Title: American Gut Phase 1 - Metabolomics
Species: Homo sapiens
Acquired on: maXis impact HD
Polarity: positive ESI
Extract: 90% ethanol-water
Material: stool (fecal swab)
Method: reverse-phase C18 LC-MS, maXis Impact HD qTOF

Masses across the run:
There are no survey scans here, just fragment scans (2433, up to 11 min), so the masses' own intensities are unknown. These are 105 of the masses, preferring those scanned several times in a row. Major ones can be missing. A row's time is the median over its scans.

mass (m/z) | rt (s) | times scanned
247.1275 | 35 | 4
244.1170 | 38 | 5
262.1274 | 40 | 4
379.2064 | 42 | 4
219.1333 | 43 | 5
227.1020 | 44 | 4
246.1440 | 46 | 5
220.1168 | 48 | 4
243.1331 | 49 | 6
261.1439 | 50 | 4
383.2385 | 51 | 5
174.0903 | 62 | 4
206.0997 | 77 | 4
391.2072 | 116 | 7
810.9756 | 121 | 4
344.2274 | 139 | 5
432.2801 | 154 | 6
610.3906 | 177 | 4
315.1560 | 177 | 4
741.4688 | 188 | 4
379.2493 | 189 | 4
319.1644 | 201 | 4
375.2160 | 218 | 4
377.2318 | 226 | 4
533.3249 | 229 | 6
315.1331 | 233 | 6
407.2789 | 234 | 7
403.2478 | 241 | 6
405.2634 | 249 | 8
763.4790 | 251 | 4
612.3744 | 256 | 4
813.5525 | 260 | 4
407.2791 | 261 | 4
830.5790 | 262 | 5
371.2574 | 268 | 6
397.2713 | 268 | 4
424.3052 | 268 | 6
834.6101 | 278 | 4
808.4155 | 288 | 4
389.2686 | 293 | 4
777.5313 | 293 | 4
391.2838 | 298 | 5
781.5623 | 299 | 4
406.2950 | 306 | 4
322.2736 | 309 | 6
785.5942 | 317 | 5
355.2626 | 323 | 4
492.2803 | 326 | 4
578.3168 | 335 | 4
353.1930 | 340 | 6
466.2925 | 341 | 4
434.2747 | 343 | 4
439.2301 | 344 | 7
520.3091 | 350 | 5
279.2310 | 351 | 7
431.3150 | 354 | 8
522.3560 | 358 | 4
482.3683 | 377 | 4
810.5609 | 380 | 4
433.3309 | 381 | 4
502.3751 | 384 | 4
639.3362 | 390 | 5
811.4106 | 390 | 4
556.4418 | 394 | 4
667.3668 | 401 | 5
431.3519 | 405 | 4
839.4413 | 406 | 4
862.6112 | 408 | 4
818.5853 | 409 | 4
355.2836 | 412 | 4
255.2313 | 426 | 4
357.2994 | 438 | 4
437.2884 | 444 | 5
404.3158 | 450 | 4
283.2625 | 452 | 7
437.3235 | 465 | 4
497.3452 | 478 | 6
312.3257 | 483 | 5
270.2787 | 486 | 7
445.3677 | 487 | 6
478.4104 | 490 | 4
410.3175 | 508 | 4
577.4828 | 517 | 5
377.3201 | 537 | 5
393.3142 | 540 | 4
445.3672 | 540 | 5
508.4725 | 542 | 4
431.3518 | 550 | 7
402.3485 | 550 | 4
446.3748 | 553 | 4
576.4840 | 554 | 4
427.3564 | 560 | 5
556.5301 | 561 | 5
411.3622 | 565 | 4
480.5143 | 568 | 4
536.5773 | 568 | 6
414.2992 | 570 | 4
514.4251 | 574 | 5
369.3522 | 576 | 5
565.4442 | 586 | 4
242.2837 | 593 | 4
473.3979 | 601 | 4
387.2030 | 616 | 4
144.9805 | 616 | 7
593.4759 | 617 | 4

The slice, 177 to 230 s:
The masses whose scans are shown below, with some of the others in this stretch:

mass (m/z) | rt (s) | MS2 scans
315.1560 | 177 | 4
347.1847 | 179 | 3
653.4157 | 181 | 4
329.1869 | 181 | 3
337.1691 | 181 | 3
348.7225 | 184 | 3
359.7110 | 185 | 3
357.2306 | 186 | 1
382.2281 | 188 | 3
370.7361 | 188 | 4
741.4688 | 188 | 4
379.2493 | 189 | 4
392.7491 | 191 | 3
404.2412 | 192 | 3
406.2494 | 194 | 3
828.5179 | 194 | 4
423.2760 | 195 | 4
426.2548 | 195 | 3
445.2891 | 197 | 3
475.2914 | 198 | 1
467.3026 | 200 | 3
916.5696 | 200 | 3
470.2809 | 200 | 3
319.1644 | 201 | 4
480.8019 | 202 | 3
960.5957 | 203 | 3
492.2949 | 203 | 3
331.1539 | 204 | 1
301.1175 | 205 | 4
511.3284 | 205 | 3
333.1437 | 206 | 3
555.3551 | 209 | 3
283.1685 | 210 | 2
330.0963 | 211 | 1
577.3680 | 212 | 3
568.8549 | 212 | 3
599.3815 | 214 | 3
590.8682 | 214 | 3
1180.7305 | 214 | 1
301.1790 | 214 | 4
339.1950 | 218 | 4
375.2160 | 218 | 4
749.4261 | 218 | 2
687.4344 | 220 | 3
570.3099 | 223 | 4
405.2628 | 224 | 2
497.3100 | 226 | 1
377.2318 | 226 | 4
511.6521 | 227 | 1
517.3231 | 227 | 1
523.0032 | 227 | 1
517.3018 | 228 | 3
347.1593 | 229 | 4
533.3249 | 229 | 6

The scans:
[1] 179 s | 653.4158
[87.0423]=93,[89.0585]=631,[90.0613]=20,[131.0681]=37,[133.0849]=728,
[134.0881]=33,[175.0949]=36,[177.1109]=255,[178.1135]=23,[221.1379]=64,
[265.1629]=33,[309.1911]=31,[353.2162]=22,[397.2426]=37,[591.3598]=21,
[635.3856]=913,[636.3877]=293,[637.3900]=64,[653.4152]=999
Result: Fragments with one fitting formula: 89.0585 C4H9O2+, 87.0423 C4H7O2+. Possible markers: 89.0585 (polyethylene glycol unit). Formula: undetermined. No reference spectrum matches.

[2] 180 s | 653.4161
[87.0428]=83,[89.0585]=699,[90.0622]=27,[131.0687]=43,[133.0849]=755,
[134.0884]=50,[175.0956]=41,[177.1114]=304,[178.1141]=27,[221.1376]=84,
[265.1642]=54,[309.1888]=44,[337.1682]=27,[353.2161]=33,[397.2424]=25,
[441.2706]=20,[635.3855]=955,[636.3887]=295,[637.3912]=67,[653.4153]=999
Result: Fragments with one fitting formula: 89.0585 C4H9O2+, 87.0428 C4H7O2+. Possible markers: 89.0585 (polyethylene glycol unit). Tentative formulas, best first: C31H61N2O12+, score 0.10. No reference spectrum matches.

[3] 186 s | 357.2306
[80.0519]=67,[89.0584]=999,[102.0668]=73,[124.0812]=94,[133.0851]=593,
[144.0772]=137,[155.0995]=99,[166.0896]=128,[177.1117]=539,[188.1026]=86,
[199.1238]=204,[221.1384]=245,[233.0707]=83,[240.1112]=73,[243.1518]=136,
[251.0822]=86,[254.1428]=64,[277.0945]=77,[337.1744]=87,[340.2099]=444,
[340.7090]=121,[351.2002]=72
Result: Fragments with one fitting formula: 89.0584 C4H9O2+. Possible markers: 89.0584 (polyethylene glycol unit). Formula: undetermined. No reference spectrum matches.

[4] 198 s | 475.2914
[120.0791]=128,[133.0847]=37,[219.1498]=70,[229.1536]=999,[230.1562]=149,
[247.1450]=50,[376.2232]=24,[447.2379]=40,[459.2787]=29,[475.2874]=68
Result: Likely formula C25H38N4O5 ([M+H]+, ion C25H39N4O5+). Estimated probability 0.98.
Possible structures for C25H38N4O5 [M+H]+ (probability): CCC(C)C(NC(=O)C1CCCN1C(=O)C(Cc1ccccc1)NC(=O)C(N)C(C)C)C(=O)O (in silico): 0.12; CC(C)CC(NC(=O)C1CCCN1C(=O)C(Cc1ccccc1)NC(=O)C(N)C(C)C)C(=O)O (in silico): 0.05; not listed: 0.83
Peak formulas, by exact mass: 120.0791 C8H10N+; 229.1536 C11H21N2O3+; 247.1450 C19H19+; 475.2874 C25H39N4O5+ precursor

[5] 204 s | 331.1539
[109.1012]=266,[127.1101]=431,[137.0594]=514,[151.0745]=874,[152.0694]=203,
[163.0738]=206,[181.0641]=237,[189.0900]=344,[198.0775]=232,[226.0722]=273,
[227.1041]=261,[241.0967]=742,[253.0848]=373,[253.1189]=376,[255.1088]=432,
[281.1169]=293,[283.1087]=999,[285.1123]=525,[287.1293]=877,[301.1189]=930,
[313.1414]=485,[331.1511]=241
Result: Likely formula C19H22O5 ([M+H]+, ion C19H23O5+).

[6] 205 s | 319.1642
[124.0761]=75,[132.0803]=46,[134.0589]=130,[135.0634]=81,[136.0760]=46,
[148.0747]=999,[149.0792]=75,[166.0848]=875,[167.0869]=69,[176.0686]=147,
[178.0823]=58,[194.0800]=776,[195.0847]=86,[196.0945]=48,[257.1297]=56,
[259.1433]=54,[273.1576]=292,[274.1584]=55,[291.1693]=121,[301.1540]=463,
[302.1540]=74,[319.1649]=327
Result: The ion is C17H23N2O4+. Estimated probability 1.00.
Peak formulas, by exact mass: 132.0803 C9H10N+; 134.0589 C8H8NO+; 135.0634 C5H11O4+; 148.0747 C9H10NO+; 166.0848 C9H12NO2+; 176.0686 C10H10NO2+; 194.0800 C10H12NO3+; 196.0945 C10H14NO3+; 259.1433 C15H19N2O2+; 273.1576 C16H21N2O2+; 291.1693 C16H23N2O3+; 301.1540 C17H21N2O3+; 319.1649 C17H23N2O4+ precursor

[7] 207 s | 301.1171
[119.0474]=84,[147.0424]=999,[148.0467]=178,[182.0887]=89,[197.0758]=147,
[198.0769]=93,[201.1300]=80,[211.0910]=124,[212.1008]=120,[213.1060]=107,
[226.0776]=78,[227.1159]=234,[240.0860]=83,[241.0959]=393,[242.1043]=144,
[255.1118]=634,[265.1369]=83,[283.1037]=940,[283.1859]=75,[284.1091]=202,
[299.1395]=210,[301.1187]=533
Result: Likely formula C16H16N2O4 ([M+H]+, ion C16H17N2O4+). Estimated probability 0.92.
Peak formulas, by exact mass: 119.0474 C8H7O+; 147.0424 C9H7O2+; 227.1159 C14H15N2O+; 241.0959 C14H13N2O2+; 242.1043 C14H14N2O2+•; 255.1118 C15H15N2O2+; 283.1037 C16H15N2O3+; 301.1187 C16H17N2O4+ precursor

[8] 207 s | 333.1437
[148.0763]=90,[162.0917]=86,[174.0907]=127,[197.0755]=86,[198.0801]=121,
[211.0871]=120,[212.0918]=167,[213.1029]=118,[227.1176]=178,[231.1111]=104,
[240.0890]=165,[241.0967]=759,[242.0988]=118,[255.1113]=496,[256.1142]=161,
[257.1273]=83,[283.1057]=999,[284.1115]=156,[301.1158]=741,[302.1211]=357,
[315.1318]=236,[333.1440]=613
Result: Likely formula C17H20N2O5 ([M+H]+, ion C17H21N2O5+). Estimated probability 0.93.
Peak formulas, by exact mass: 174.0907 C11H12NO+; 212.0918 C10H14NO4+; 227.1176 C14H15N2O+; 231.1111 C13H15N2O2+; 240.0890 C14H12N2O2+•; 241.0967 C14H13N2O2+; 255.1113 C15H15N2O2+; 257.1273 C15H17N2O2+; 283.1057 C16H15N2O3+; 301.1158 C16H17N2O4+; 315.1318 C17H19N2O4+; 333.1440 C17H21N2O5+ precursor

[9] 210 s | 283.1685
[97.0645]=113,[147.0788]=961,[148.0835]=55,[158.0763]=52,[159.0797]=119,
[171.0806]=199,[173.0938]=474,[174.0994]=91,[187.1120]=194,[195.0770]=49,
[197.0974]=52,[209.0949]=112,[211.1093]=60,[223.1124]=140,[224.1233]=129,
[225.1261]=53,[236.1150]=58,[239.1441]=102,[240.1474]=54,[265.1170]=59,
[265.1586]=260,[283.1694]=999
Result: The ion is C19H23O2+. Estimated probability 1.00.
Possible structures (probability): Androsta-1, 4, 6-triene-3, 17-dione, CC12C=CC(=O)C=C1C=CC1C2CCC2(C)C(=O)CCC12 as [M+H]+: 0.14; CC12C=CC(=O)C=C1CCC1C2C(O)CC2(C)C(=O)CCC12 as [M+H-H2O]+: 0.11; 17beta-Hydroxy-3-methoxyestra-1,3,5(10)-trien-16-one, COc1ccc2c(c1)CCC1C2CCC2(C)C(O)C(=O)CC12 as [M+H-H2O]+: 0.04; not listed: 0.71
Peak formulas, by exact mass: 97.0645 C6H9O+; 147.0788 C10H11O+; 159.0797 C11H11O+; 173.0938 C12H13O+; 209.0949 C15H13O+; 211.1093 C15H15O+; 265.1586 C19H21O+; 283.1694 C19H23O2+ precursor

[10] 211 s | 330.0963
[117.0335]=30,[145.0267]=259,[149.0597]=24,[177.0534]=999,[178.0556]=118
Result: The ion is C17H16NO6+. Estimated probability 1.00.
Peak formulas, by exact mass: 145.0267 C9H5O2+; 177.0534 C10H9O3+

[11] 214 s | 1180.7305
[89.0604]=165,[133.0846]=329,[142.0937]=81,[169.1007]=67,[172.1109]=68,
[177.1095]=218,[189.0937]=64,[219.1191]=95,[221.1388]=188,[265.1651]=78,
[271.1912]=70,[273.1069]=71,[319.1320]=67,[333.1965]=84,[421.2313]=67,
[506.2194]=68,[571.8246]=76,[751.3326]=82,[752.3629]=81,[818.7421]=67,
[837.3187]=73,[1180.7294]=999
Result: Fragments with one fitting formula: 172.1109 C12H14N+, 169.1007 C13H13+. Formula: undetermined. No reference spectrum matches.

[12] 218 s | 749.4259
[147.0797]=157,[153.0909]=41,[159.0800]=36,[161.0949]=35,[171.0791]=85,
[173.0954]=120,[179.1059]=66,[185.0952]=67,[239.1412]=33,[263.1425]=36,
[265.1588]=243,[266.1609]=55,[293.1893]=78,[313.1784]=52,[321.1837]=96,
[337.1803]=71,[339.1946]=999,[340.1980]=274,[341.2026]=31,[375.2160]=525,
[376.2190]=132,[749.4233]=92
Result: The ion is C44H61O10+. Estimated probability 0.96.
Peak formulas, by exact mass: 147.0797 C10H11O+; 153.0909 C9H13O2+; 171.0791 C12H11O+; 173.0954 C12H13O+; 179.1059 C11H15O2+; 185.0952 C13H13O+; 265.1588 C19H21O+; 293.1893 C21H25O+; 313.1784 C20H25O3+; 321.1837 C22H25O2+; 339.1946 C22H27O3+; 375.2160 C22H31O5+; 749.4233 C44H61O10+ precursor

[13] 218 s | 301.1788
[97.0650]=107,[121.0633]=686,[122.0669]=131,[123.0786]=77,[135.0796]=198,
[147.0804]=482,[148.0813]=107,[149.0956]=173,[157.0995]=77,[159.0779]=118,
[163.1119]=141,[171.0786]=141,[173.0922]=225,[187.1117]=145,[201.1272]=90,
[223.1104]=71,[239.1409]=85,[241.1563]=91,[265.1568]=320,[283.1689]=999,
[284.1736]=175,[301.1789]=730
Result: The ion is C19H25O3+. Estimated probability 1.00.
Peak formulas, by exact mass: 97.0650 C6H9O+; 121.0633 C8H9O+; 123.0786 C8H11O+; 135.0796 C9H11O+; 147.0804 C10H11O+; 149.0956 C10H13O+; 157.0995 C12H13+; 171.0786 C12H11O+; 187.1117 C13H15O+; 201.1272 C14H17O+; 223.1104 C16H15O+; 239.1409 C17H19O+; 241.1563 C17H21O+; 265.1568 C19H21O+; 283.1689 C19H23O2+; 301.1789 C19H25O3+ precursor

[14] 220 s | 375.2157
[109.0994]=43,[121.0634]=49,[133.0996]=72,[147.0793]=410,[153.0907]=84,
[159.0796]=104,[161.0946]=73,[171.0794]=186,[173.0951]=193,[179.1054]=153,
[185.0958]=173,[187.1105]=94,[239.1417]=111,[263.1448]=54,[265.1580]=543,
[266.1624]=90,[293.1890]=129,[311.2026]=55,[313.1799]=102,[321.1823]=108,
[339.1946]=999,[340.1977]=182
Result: Likely formula C22H30O5 ([M+H]+, ion C22H31O5+). Estimated probability 0.99.
Peak formulas, by exact mass: 109.0994 C8H13+; 121.0634 C8H9O+; 133.0996 C10H13+; 147.0793 C10H11O+; 153.0907 C9H13O2+; 159.0796 C11H11O+; 161.0946 C11H13O+; 171.0794 C12H11O+; 173.0951 C12H13O+; 179.1054 C11H15O2+; 185.0958 C13H13O+; 187.1105 C13H15O+; 239.1417 C17H19O+; 265.1580 C19H21O+; 293.1890 C21H25O+; 313.1799 C20H25O3+; 321.1823 C22H25O2+; 339.1946 C22H27O3+

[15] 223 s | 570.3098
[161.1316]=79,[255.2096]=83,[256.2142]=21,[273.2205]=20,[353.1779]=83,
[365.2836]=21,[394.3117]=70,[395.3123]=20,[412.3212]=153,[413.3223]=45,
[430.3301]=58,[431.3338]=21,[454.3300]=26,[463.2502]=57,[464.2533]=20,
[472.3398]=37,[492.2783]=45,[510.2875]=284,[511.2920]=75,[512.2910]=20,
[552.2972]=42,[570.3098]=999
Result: Likely formula C29H47NO8S ([M+H]+, ion C29H48NO8S+). Estimated probability 0.90.
Peak formulas, by exact mass: 161.1316 C12H17+; 255.2096 C19H27+; 273.2205 C19H29O+; 353.1779 C19H29O4S+; 454.3300 C26H48NO3S+; 463.2502 C26H39O5S+; 472.3398 C29H46NO4+; 510.2875 C27H44NO6S+; 552.2972 C29H46NO7S+; 570.3098 C29H48NO8S+ precursor

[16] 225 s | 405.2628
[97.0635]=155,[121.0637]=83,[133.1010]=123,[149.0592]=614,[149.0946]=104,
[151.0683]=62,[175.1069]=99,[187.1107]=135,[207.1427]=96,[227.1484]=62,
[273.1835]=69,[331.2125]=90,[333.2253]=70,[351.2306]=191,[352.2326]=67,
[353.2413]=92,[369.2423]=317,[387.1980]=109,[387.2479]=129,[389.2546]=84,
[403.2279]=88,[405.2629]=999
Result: The ion is C24H37O5+. Estimated probability 0.97.
Peak formulas, by exact mass: 97.0635 C6H9O+; 121.0637 C8H9O+; 133.1010 C10H13+; 149.0592 C9H9O2+; 149.0946 C10H13O+; 187.1107 C13H15O+; 273.1835 C18H25O2+; 351.2306 C24H31O2+; 369.2423 C24H33O3+; 387.2479 C24H35O4+; 405.2629 C24H37O5+ precursor

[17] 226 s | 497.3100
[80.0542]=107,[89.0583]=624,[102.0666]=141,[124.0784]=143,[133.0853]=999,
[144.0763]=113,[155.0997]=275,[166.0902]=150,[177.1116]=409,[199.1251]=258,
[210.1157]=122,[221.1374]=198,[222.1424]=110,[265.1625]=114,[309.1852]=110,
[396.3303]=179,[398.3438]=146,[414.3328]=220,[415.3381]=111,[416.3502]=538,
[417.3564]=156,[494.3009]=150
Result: Best ion formula, uncertain: C27H45O8+. A better scan would help confirm this.

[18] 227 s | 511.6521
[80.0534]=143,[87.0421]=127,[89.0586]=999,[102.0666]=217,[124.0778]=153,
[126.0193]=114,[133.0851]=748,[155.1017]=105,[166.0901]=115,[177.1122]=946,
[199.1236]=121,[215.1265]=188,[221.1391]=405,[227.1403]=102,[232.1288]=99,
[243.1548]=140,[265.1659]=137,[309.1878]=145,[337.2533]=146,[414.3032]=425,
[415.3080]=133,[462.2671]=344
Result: Fragments with one fitting formula: 89.0586 C4H9O2+. Possible markers: 89.0586 (polyethylene glycol unit). Formula: undetermined. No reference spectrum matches.

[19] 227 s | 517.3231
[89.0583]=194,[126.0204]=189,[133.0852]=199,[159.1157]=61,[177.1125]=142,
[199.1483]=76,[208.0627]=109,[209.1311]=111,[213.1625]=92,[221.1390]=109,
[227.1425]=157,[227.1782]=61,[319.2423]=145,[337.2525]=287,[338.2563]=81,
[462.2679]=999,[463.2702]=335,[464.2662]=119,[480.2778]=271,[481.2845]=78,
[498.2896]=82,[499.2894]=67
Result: Fragments with one fitting formula: 159.1157 C12H15+, 89.0583 C4H9O2+. Possible markers: 89.0583 (polyethylene glycol unit). Formula: undetermined. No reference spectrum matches.

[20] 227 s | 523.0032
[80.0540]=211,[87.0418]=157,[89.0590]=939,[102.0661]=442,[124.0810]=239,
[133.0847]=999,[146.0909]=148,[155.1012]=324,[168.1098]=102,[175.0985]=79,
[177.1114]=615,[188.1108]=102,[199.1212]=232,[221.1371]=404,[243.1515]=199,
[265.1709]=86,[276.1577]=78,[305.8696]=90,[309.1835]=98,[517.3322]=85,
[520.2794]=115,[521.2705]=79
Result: Fragments with one fitting formula: 146.0909 C5H12N3O2+, 89.0590 C4H9O2+. Possible markers: 89.0590 (polyethylene glycol unit). Formula: undetermined. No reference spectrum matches.

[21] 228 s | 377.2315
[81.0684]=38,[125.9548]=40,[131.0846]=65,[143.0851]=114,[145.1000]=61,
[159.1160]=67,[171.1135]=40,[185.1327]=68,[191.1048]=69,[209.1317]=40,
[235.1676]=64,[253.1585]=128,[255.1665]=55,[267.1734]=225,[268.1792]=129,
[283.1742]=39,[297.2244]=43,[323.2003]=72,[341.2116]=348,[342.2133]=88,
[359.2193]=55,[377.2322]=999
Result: Likely formula C22H32O5 ([M+H]+, ion C22H33O5+). Estimated probability 0.84.
Possible structures for C22H32O5 [M+H]+ (probability): CC(C(=O)O)C1CCC2C3C(O)CC4=CC(=O)CCC4(C)C3CC(O)C12C: 0.37; CC1CC2C(C(O)CC3(C)C2CCC3(O)C(=O)CO)C2(C)CCC(=O)C=C12: 0.11; CC1C(=O)OC2CC3C4CC(=O)C5(O)CC(O)CCC5(C)C4CCC3(C)C21: 0.10; not listed: 0.42
Peak formulas, by exact mass: 81.0684 C6H9+; 131.0846 C10H11+; 143.0851 C11H11+; 145.1000 C11H13+; 159.1160 C12H15+; 191.1048 C12H15O2+; 235.1676 C15H23O2+; 267.1734 C19H23O+; 268.1792 C19H24O+•; 323.2003 C22H27O2+; 359.2193 C22H31O4+; 377.2322 C22H33O5+ precursor

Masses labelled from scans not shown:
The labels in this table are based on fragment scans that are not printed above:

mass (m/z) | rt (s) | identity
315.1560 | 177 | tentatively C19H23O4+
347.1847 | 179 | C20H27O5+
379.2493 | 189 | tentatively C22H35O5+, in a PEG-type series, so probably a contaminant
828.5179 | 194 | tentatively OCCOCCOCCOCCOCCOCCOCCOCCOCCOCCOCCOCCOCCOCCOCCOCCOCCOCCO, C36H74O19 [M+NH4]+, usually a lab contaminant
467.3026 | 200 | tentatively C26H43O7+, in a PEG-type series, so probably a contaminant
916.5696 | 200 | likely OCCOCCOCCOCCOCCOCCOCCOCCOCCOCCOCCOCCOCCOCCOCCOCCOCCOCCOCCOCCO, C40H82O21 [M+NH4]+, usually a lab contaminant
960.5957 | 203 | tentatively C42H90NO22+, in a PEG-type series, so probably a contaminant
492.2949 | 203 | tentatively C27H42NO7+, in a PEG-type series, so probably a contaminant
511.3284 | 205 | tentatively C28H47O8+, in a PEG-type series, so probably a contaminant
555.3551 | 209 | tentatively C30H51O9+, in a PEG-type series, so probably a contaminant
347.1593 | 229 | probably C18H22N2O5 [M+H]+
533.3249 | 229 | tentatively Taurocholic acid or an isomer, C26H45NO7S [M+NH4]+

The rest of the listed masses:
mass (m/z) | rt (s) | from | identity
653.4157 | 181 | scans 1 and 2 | no label
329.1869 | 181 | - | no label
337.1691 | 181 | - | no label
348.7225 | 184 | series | probably a PEG-type polymer or detergent, in a series 44.026 Da apart in neutral mass
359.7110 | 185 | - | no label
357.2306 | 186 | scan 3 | no label
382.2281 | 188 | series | probably a PEG-type polymer or detergent, in a series 44.026 Da apart in neutral mass
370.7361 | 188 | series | probably a PEG-type polymer or detergent, in a series 44.026 Da apart in neutral mass
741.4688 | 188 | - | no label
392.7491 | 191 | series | probably a PEG-type polymer or detergent, in a series 44.026 Da apart in neutral mass
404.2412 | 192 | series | probably a PEG-type polymer or detergent, in a series 44.026 Da apart in neutral mass
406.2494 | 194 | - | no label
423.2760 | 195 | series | probably a PEG-type polymer or detergent, in a series 44.026 Da apart in neutral mass
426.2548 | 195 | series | probably a PEG-type polymer or detergent, in a series 44.026 Da apart in neutral mass
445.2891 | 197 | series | probably a PEG-type polymer or detergent, in a series 44.026 Da apart in neutral mass
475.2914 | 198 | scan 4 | probably C25H38N4O5 [M+H]+
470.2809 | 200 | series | probably a PEG-type polymer or detergent, in a series 44.026 Da apart in neutral mass
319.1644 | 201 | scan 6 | C17H23N2O4+
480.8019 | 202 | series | probably a PEG-type polymer or detergent, in a series 44.026 Da apart in neutral mass
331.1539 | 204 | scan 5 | probably C19H22O5 [M+H]+
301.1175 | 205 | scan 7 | probably C16H16N2O4 [M+H]+
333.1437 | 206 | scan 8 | probably C17H20N2O5 [M+H]+
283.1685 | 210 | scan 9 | C19H23O2+
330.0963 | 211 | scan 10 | C17H16NO6+
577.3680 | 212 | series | probably a PEG-type polymer or detergent, in a series 44.026 Da apart in neutral mass
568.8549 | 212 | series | probably a PEG-type polymer or detergent, in a series 44.026 Da apart in neutral mass
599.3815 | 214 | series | probably a PEG-type polymer or detergent, in a series 44.026 Da apart in neutral mass
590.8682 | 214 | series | probably a PEG-type polymer or detergent, in a series 44.026 Da apart in neutral mass
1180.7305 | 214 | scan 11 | no label
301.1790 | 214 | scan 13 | C19H25O3+
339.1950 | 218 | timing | probably [M+H-2H2O]+ of the molecule that gives 375.2160 (C22H30O5)
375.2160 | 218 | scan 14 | probably C22H30O5 [M+H]+
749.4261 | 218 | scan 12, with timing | probably [2M+H]+ of the molecule that gives 375.2160 (C22H30O5)
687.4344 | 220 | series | probably a PEG-type polymer or detergent, in a series 44.026 Da apart in neutral mass
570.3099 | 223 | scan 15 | probably C29H47NO8S [M+H]+
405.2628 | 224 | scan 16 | C24H37O5+
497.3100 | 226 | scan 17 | tentatively C27H45O8+
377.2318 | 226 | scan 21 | probably C22H32O5 [M+H]+
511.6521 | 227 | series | probably a PEG-type polymer or detergent, in a series 44.026 Da apart in neutral mass
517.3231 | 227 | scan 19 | no label
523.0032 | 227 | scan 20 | no label
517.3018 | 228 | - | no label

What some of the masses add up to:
- At 218 s, 3 masses probably come from one molecule, C22H30O5: 375.2160 [M+H]+, 339.1950 [M+H-2H2O]+ and 749.4261 [2M+H]+.